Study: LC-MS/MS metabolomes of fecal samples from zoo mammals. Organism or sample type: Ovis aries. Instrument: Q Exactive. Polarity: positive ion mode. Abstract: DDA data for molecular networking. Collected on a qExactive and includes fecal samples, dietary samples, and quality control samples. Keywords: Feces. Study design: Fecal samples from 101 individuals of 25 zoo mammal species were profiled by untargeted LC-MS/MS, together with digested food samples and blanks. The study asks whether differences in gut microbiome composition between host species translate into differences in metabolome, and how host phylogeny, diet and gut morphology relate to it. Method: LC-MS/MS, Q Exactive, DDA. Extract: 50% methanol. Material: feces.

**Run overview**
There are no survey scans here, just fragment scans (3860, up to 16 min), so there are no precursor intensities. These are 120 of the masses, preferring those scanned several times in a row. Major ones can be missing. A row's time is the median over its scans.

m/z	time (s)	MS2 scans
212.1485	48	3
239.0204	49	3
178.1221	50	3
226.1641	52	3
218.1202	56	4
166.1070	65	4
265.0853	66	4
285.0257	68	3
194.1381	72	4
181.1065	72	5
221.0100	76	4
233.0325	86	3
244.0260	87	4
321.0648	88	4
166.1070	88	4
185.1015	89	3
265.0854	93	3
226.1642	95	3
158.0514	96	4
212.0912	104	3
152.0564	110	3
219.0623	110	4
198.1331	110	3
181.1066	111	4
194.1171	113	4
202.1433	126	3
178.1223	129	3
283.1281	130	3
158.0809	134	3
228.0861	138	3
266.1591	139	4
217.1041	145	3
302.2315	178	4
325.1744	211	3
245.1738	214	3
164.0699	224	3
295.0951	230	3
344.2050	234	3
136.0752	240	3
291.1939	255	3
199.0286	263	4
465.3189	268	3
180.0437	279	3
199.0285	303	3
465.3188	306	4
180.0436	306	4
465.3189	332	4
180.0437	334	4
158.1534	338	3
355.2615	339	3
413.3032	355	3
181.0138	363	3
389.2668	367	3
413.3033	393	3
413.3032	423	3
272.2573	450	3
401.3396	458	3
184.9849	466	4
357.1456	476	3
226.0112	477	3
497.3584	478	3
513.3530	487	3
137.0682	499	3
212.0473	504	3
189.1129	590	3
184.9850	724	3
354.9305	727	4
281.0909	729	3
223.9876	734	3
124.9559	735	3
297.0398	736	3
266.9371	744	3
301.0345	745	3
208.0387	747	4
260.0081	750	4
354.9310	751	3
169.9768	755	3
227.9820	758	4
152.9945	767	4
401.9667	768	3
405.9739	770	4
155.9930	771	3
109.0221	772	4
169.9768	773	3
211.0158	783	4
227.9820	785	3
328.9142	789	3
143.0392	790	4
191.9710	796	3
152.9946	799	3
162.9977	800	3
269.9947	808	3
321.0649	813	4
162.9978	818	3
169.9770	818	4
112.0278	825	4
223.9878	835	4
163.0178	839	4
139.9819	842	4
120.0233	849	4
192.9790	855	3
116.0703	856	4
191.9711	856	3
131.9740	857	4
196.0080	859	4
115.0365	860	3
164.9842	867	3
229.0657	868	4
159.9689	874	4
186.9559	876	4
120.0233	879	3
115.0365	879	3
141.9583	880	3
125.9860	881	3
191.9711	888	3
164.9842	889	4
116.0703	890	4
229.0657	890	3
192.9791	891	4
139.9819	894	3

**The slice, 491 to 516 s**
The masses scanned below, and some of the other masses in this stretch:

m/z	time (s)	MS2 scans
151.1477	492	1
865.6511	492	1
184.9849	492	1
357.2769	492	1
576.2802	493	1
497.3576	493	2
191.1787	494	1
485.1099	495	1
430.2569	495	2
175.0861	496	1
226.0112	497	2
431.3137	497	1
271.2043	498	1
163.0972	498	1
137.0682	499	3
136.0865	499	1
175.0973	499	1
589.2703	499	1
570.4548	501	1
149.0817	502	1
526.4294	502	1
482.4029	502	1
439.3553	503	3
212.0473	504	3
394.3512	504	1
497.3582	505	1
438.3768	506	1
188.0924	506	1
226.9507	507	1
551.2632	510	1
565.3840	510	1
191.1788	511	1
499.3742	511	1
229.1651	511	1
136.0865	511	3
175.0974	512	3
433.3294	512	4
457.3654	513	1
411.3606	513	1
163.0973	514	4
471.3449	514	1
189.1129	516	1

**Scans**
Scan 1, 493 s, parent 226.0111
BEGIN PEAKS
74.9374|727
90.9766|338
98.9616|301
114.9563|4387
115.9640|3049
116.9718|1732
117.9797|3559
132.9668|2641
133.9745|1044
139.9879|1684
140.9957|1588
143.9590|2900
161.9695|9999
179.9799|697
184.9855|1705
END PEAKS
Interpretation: Likely inorganic or metal-containing ion.

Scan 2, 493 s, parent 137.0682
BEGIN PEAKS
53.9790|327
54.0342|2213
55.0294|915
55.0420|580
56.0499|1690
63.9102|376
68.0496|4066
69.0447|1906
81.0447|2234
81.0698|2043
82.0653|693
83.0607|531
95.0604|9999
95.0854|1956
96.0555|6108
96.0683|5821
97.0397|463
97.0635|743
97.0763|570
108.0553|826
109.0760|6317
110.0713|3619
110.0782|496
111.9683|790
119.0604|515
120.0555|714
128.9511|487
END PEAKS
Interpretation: Low-mass fragments fit 108.0553 C5H6N3+, 97.0763 C5H9N2+, 96.0555 C4H6N3+, 95.0604 C5H7N2+, 83.0607 C4H7N2+, 82.0653 C5H8N+, 81.0447 C4H5N2+, 69.0447 C3H5N2+, 68.0496 C4H6N+, 56.0499 C3H6N+, 55.0294 C2H3N2+, 54.0342 C3H4N+. No formula scored well. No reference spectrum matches.

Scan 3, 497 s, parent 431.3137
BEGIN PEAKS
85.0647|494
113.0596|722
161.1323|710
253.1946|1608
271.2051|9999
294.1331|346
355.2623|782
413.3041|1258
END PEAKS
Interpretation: The ion is C27H43O4+.
Annotated peaks: 85.0647: C5H9O+ | 113.0596: C6H9O2+ | 161.1323: C12H17+ | 253.1946: C19H25+ | 271.2051: C19H27O+ | 355.2623: C24H35O2+ | 413.3041: C27H41O3+

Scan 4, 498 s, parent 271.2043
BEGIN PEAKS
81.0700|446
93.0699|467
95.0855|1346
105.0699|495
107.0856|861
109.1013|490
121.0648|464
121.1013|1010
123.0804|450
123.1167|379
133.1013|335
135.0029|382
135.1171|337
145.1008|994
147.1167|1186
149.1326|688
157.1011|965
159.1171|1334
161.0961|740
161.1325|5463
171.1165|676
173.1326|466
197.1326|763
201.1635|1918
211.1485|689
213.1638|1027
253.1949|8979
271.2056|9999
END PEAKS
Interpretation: The ion is C19H27O+.
Annotated peaks: 81.0700: C6H9+ | 93.0699: C7H9+ | 95.0855: C7H11+ | 105.0699: C8H9+ | 107.0856: C8H11+ | 109.1013: C8H13+ | 121.0648: C8H9O+ | 121.1013: C9H13+ | 123.0804: C8H11O+ | 123.1167: C9H15+ | 145.1008: C11H13+ | 147.1167: C11H15+ | 149.1326: C11H17+ | 157.1011: C12H13+ | 159.1171: C12H15+ | 161.0961: C11H13O+ | 161.1325: C12H17+ | 171.1165: C13H15+ | 173.1326: C13H17+ | 197.1326: C15H17+ | 201.1635: C15H21+ | 211.1485: C16H19+ | 213.1638: C16H21+ | 253.1949: C19H25+ | 271.2056: C19H27O+ precursor

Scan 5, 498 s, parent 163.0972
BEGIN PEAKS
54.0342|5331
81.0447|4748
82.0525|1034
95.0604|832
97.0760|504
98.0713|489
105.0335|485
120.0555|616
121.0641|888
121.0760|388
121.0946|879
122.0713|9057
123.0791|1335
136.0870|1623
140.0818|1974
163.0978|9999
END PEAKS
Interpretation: The ion is C8H11N4+.
Annotated peaks: 54.0342: C3H4N+ | 81.0447: C4H5N2+ | 95.0604: C5H7N2+ | 97.0760: C5H9N2+ | 98.0713: C4H8N3+ | 120.0555: C6H6N3+ | 121.0760: C7H9N2+ | 122.0713: C6H8N3+ | 123.0791: C6H9N3+• | 136.0870: C7H10N3+ | 163.0978: C8H11N4+ precursor

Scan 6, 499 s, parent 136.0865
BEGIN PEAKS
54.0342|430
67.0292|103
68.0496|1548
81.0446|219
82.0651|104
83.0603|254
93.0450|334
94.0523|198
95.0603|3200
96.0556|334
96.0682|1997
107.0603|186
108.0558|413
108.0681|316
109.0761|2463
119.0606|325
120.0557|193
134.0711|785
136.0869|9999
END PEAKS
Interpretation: The ion is C7H10N3+.
Annotated peaks: 54.0342: C3H4N+ | 68.0496: C4H6N+ | 81.0446: C4H5N2+ | 83.0603: C4H7N2+ | 93.0450: C5H5N2+ | 95.0603: C5H7N2+ | 96.0556: C4H6N3+ | 107.0603: C6H7N2+ | 108.0558: C5H6N3+ | 109.0761: C6H9N2+ | 119.0606: C7H7N2+ | 120.0557: C6H6N3+ | 136.0869: C7H10N3+ precursor

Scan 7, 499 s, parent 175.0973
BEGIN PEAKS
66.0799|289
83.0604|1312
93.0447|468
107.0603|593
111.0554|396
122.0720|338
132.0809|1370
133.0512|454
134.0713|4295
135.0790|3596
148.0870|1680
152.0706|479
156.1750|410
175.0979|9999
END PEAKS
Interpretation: The ion is C9H11N4+.
Annotated peaks: 83.0604: C4H7N2+ | 93.0447: C5H5N2+ | 107.0603: C6H7N2+ | 122.0720: C6H8N3+ | 133.0512: C6H5N4+ | 134.0713: C7H8N3+ | 135.0790: C7H9N3+• | 148.0870: C8H10N3+ | 175.0979: C9H11N4+ precursor

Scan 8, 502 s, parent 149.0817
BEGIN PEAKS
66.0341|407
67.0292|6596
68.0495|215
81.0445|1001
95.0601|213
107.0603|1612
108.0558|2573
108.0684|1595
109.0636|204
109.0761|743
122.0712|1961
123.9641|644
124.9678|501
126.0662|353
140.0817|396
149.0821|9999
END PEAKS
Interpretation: The ion is C7H9N4+.
Annotated peaks: 66.0341: C4H4N+ | 67.0292: C3H3N2+ | 81.0445: C4H5N2+ | 107.0603: C6H7N2+ | 108.0558: C5H6N3+ | 108.0684: C6H8N2+• | 109.0761: C6H9N2+ | 122.0712: C6H8N3+ | 149.0821: C7H9N4+ precursor

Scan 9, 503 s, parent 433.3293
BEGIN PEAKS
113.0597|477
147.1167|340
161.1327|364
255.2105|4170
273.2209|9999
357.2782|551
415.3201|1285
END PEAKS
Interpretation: The ion is C27H45O4+.
Annotated peaks: 113.0597: C6H9O2+ | 255.2105: C19H27+ | 273.2209: C19H29O+ | 357.2782: C24H37O2+ | 415.3201: C27H43O3+

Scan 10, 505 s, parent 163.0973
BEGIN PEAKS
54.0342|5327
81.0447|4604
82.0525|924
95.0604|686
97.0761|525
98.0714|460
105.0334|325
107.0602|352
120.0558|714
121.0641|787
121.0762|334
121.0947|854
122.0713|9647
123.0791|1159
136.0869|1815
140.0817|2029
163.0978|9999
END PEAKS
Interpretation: The ion is C8H11N4+.
Annotated peaks: 54.0342: C3H4N+ | 81.0447: C4H5N2+ | 95.0604: C5H7N2+ | 97.0761: C5H9N2+ | 98.0714: C4H8N3+ | 120.0558: C6H6N3+ | 122.0713: C6H8N3+ | 123.0791: C6H9N3+• | 136.0869: C7H10N3+ | 163.0978: C8H11N4+ precursor

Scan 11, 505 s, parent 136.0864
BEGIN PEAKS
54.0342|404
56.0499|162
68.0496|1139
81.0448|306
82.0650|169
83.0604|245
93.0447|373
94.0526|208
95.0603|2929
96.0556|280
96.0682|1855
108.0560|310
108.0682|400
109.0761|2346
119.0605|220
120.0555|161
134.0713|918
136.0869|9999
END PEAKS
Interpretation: The ion is C7H10N3+.
Annotated peaks: 54.0342: C3H4N+ | 56.0499: C3H6N+ | 68.0496: C4H6N+ | 81.0448: C4H5N2+ | 82.0650: C5H8N+ | 83.0604: C4H7N2+ | 93.0447: C5H5N2+ | 95.0603: C5H7N2+ | 96.0556: C4H6N3+ | 108.0560: C5H6N3+ | 108.0682: C6H8N2+• | 109.0761: C6H9N2+ | 119.0605: C7H7N2+ | 120.0555: C6H6N3+ | 136.0869: C7H10N3+ precursor

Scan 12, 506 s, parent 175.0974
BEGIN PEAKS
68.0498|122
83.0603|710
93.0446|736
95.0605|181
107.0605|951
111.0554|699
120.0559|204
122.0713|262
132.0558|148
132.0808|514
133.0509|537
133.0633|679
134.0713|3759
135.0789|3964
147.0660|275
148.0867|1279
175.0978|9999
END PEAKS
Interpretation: The ion is C9H11N4+.
Annotated peaks: 83.0603: C4H7N2+ | 93.0446: C5H5N2+ | 95.0605: C5H7N2+ | 107.0605: C6H7N2+ | 120.0559: C6H6N3+ | 122.0713: C6H8N3+ | 133.0509: C6H5N4+ | 133.0633: C7H7N3+• | 134.0713: C7H8N3+ | 135.0789: C7H9N3+• | 147.0660: C7H7N4+ | 148.0867: C8H10N3+ | 175.0978: C9H11N4+ precursor

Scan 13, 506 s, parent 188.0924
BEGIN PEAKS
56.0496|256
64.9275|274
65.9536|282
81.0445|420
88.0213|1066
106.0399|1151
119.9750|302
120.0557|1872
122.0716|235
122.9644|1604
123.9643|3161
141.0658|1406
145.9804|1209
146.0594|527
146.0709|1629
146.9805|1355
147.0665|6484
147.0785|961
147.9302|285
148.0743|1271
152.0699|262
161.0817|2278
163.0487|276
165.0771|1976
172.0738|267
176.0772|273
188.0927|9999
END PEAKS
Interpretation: The ion is C9H10N5+.
Annotated peaks: 81.0445: C4H5N2+ | 106.0399: C5H4N3+ | 120.0557: C6H6N3+ | 146.0709: C8H8N3+ | 147.0665: C7H7N4+ | 147.0785: C8H9N3+• | 148.0743: C7H8N4+• | 161.0817: C8H9N4+ | 188.0927: C9H10N5+ precursor

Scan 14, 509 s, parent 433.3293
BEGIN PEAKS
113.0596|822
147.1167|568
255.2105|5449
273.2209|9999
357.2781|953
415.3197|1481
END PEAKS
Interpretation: The ion is C27H45O4+.
Annotated peaks: 113.0596: C6H9O2+ | 147.1167: C11H15+ | 255.2105: C19H27+ | 273.2209: C19H29O+ | 357.2781: C24H37O2+ | 415.3197: C27H43O3+

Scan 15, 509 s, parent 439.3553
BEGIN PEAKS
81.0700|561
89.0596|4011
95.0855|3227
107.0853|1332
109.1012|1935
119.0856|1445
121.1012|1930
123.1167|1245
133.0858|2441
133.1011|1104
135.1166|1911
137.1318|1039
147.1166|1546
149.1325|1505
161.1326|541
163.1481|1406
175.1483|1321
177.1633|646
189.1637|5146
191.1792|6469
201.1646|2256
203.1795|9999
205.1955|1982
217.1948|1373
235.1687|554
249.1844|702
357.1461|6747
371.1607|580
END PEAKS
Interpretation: The ion is C30H47O2+.
Ranked candidates: Oleanolic acid, CC1(C)CCC2(C(=O)O)CCC3(C)C(=CCC4C5(C)CCC(O)C(C)(C)C5CCC43C)C2C1 as [M+H-H2O]+: 0.17 | CC(C)C1=C2CCC3(C)C(CCC4C5C6OC(=O)C5(CCC6(C)C)CCC43C)C2(C)CC1 as [M+H]+: 0.06 | Ursolic acid (Malol), CC1CC(C(=O)O)C2CCC3(C)C(=CCC4C5(C)CCC(O)C(C)(C)C5CCC43C)C2C1C as [M+H-H2O]+: 0.05 | CC1(C)CCC2(C(=O)O)CCC3(C)C(=CCC4C5(C)CC=CC(C)(C)C5CCC43C)C2C1 as [M+H]+: 0.04 | Dulcioic acid, CC1C(C(=O)O)CCC2(C)CCC3(C)C(=CCC4C5(C)CCC(O)C(C)(C)C5CCC43C)C12 as [M+H-H2O]+: 0.04 | other: 0.64
Annotated peaks: 81.0700: C6H9+ | 95.0855: C7H11+ | 107.0853: C8H11+ | 109.1012: C8H13+ | 119.0856: C9H11+ | 121.1012: C9H13+ | 123.1167: C9H15+ | 133.1011: C10H13+ | 135.1166: C10H15+ | 137.1318: C10H17+ | 147.1166: C11H15+ | 149.1325: C11H17+ | 161.1326: C12H17+ | 163.1481: C12H19+ | 175.1483: C13H19+ | 177.1633: C13H21+ | 189.1637: C14H21+ | 191.1792: C14H23+ | 201.1646: C15H21+ | 203.1795: C15H23+ | 205.1955: C15H25+ | 217.1948: C16H25+ | 235.1687: C15H23O2+ | 249.1844: C16H25O2+

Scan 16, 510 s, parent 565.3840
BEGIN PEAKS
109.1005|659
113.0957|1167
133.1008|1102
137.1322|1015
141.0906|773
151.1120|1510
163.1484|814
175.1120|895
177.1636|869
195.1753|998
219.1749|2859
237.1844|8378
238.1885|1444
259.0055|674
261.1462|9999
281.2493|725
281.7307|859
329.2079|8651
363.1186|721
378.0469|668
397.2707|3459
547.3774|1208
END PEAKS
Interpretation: Low-mass fragments fit 163.1484 C12H19+, 151.1120 C10H15O+, 141.0906 C8H13O2+, 137.1322 C10H17+, 133.1008 C10H13+, 113.0957 C7H13O+, 109.1005 C8H13+. Ranked ion formulas (unconfirmed): C34H54NaO5+, score 0.10. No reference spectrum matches.

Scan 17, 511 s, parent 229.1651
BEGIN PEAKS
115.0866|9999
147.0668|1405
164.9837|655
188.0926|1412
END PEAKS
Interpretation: The ion is C10H21N4O2+.
Annotated peaks: 115.0866: C5H11N2O+

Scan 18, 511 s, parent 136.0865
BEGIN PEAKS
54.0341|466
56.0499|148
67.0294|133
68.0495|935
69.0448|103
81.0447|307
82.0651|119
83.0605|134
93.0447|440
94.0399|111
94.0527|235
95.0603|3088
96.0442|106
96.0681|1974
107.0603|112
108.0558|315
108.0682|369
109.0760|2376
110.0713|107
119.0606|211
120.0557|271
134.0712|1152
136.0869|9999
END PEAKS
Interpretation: The ion is C7H10N3+.
Annotated peaks: 54.0341: C3H4N+ | 56.0499: C3H6N+ | 67.0294: C3H3N2+ | 68.0495: C4H6N+ | 81.0447: C4H5N2+ | 83.0605: C4H7N2+ | 93.0447: C5H5N2+ | 95.0603: C5H7N2+ | 108.0558: C5H6N3+ | 108.0682: C6H8N2+• | 109.0760: C6H9N2+ | 119.0606: C7H7N2+ | 120.0557: C6H6N3+ | 136.0869: C7H10N3+ precursor

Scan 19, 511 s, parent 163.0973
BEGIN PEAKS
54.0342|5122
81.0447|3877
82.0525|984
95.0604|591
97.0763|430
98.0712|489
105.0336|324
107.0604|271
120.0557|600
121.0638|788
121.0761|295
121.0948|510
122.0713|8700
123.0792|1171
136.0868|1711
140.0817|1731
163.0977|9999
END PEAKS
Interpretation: The ion is C8H11N4+.
Annotated peaks: 54.0342: C3H4N+ | 81.0447: C4H5N2+ | 95.0604: C5H7N2+ | 97.0763: C5H9N2+ | 98.0712: C4H8N3+ | 120.0557: C6H6N3+ | 122.0713: C6H8N3+ | 123.0792: C6H9N3+• | 136.0868: C7H10N3+ | 163.0977: C8H11N4+ precursor

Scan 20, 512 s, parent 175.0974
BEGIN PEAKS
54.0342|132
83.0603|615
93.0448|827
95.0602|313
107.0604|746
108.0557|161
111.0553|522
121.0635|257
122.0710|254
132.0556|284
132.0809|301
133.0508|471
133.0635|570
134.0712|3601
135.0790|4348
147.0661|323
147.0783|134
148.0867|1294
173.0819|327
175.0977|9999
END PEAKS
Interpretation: The ion is C9H11N4+.
Annotated peaks: 83.0603: C4H7N2+ | 93.0448: C5H5N2+ | 95.0602: C5H7N2+ | 107.0604: C6H7N2+ | 122.0710: C6H8N3+ | 132.0556: C7H6N3+ | 133.0508: C6H5N4+ | 133.0635: C7H7N3+• | 134.0712: C7H8N3+ | 135.0790: C7H9N3+• | 147.0661: C7H7N4+ | 148.0867: C8H10N3+ | 175.0977: C9H11N4+ precursor

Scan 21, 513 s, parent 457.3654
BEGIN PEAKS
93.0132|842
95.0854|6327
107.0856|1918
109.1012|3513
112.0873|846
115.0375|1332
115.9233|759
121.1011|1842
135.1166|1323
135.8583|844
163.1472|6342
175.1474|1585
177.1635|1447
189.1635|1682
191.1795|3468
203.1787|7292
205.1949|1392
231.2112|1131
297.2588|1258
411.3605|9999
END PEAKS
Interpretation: C30H49O3+; most likely C30H48O3 as [M+H]+. No structure assigned. Class: Prenol lipids.
Annotated peaks: 95.0854: C7H11+ | 107.0856: C8H11+ | 109.1012: C8H13+ | 121.1011: C9H13+ | 135.1166: C10H15+ | 163.1472: C12H19+ | 175.1474: C13H19+ | 177.1635: C13H21+ | 189.1635: C14H21+ | 191.1795: C14H23+ | 203.1787: C15H23+ | 205.1949: C15H25+ | 231.2112: C17H27+ | 411.3605: C29H47O+

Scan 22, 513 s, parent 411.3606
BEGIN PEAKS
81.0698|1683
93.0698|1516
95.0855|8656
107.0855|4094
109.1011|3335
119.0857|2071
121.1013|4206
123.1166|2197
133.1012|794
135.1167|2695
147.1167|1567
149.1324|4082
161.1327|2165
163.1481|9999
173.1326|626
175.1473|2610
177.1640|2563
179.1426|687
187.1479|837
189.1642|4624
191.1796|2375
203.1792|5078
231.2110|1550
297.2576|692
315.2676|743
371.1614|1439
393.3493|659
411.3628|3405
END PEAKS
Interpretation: The ion is C29H47O+. Class: Prenol lipids.
Annotated peaks: 81.0698: C6H9+ | 93.0698: C7H9+ | 95.0855: C7H11+ | 107.0855: C8H11+ | 109.1011: C8H13+ | 119.0857: C9H11+ | 121.1013: C9H13+ | 123.1166: C9H15+ | 133.1012: C10H13+ | 135.1167: C10H15+ | 147.1167: C11H15+ | 149.1324: C11H17+ | 161.1327: C12H17+ | 163.1481: C12H19+ | 173.1326: C13H17+ | 175.1473: C13H19+ | 177.1640: C13H21+ | 179.1426: C12H19O+ | 187.1479: C14H19+ | 189.1642: C14H21+ | 191.1796: C14H23+ | 203.1792: C15H23+ | 231.2110: C17H27+ | 297.2576: C22H33+ | 315.2676: C22H35O+ | 411.3628: C29H47O+ precursor

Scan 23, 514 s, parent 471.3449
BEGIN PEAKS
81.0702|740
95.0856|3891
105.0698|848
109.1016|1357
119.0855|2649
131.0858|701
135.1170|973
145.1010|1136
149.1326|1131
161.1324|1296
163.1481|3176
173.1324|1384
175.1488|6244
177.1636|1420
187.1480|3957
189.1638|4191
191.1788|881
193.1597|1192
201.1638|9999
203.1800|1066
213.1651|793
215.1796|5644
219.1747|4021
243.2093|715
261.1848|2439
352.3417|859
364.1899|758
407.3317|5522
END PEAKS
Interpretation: Mass differences fit CH2O2 + H2O to 407.3317. Low-mass fragments fit 173.1324 C13H17+, 163.1481 C12H19+, 161.1324 C12H17+, 149.1326 C11H17+, 145.1010 C11H13+, 135.1170 C10H15+, 131.0858 C10H11+, 119.0855 C9H11+, 109.1016 C8H13+, 105.0698 C8H9+, 95.0856 C7H11+, 81.0702 C6H9+. No formula scored well. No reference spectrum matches.

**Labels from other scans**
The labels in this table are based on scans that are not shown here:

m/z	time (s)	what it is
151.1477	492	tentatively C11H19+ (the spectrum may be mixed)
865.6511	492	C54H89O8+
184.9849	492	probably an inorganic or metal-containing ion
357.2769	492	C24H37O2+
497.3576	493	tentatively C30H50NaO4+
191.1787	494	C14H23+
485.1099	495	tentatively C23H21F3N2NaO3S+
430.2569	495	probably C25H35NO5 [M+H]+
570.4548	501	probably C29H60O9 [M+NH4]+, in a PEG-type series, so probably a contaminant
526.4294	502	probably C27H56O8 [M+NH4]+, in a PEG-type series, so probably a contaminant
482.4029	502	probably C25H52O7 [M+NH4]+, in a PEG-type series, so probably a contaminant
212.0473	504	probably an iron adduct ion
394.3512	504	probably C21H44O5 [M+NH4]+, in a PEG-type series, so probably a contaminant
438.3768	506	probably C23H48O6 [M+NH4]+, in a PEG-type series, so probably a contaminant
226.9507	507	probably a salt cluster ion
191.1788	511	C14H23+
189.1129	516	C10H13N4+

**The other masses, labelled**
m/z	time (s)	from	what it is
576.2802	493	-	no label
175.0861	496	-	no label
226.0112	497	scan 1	probably an inorganic or metal-containing ion
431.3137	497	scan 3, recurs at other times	C27H43O4+ (perhaps background, or a peak's tail)
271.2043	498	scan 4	C19H27O+
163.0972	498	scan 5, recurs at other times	C8H11N4+ (perhaps background, or a peak's tail)
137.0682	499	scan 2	no label
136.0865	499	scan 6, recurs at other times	C7H10N3+ (perhaps background, or a peak's tail)
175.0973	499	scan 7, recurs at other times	C9H11N4+ (perhaps background, or a peak's tail)
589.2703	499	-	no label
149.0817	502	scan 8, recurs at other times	C7H9N4+ (perhaps background, or a peak's tail)
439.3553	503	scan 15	C30H47O2+
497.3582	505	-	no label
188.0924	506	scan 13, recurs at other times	C9H10N5+ (perhaps background, or a peak's tail)
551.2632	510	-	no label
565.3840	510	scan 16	no label
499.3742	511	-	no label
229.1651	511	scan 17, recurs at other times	C10H21N4O2+ (perhaps background, or a peak's tail)
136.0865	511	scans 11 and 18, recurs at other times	C7H10N3+ (perhaps background, or a peak's tail)
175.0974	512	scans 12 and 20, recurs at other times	C9H11N4+ (perhaps background, or a peak's tail)
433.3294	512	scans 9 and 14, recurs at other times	C27H45O4+ (perhaps background, or a peak's tail)
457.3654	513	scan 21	probably C30H48O3 [M+H]+
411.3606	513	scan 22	C29H47O+
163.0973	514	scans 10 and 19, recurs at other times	C8H11N4+ (perhaps background, or a peak's tail)
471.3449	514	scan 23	no label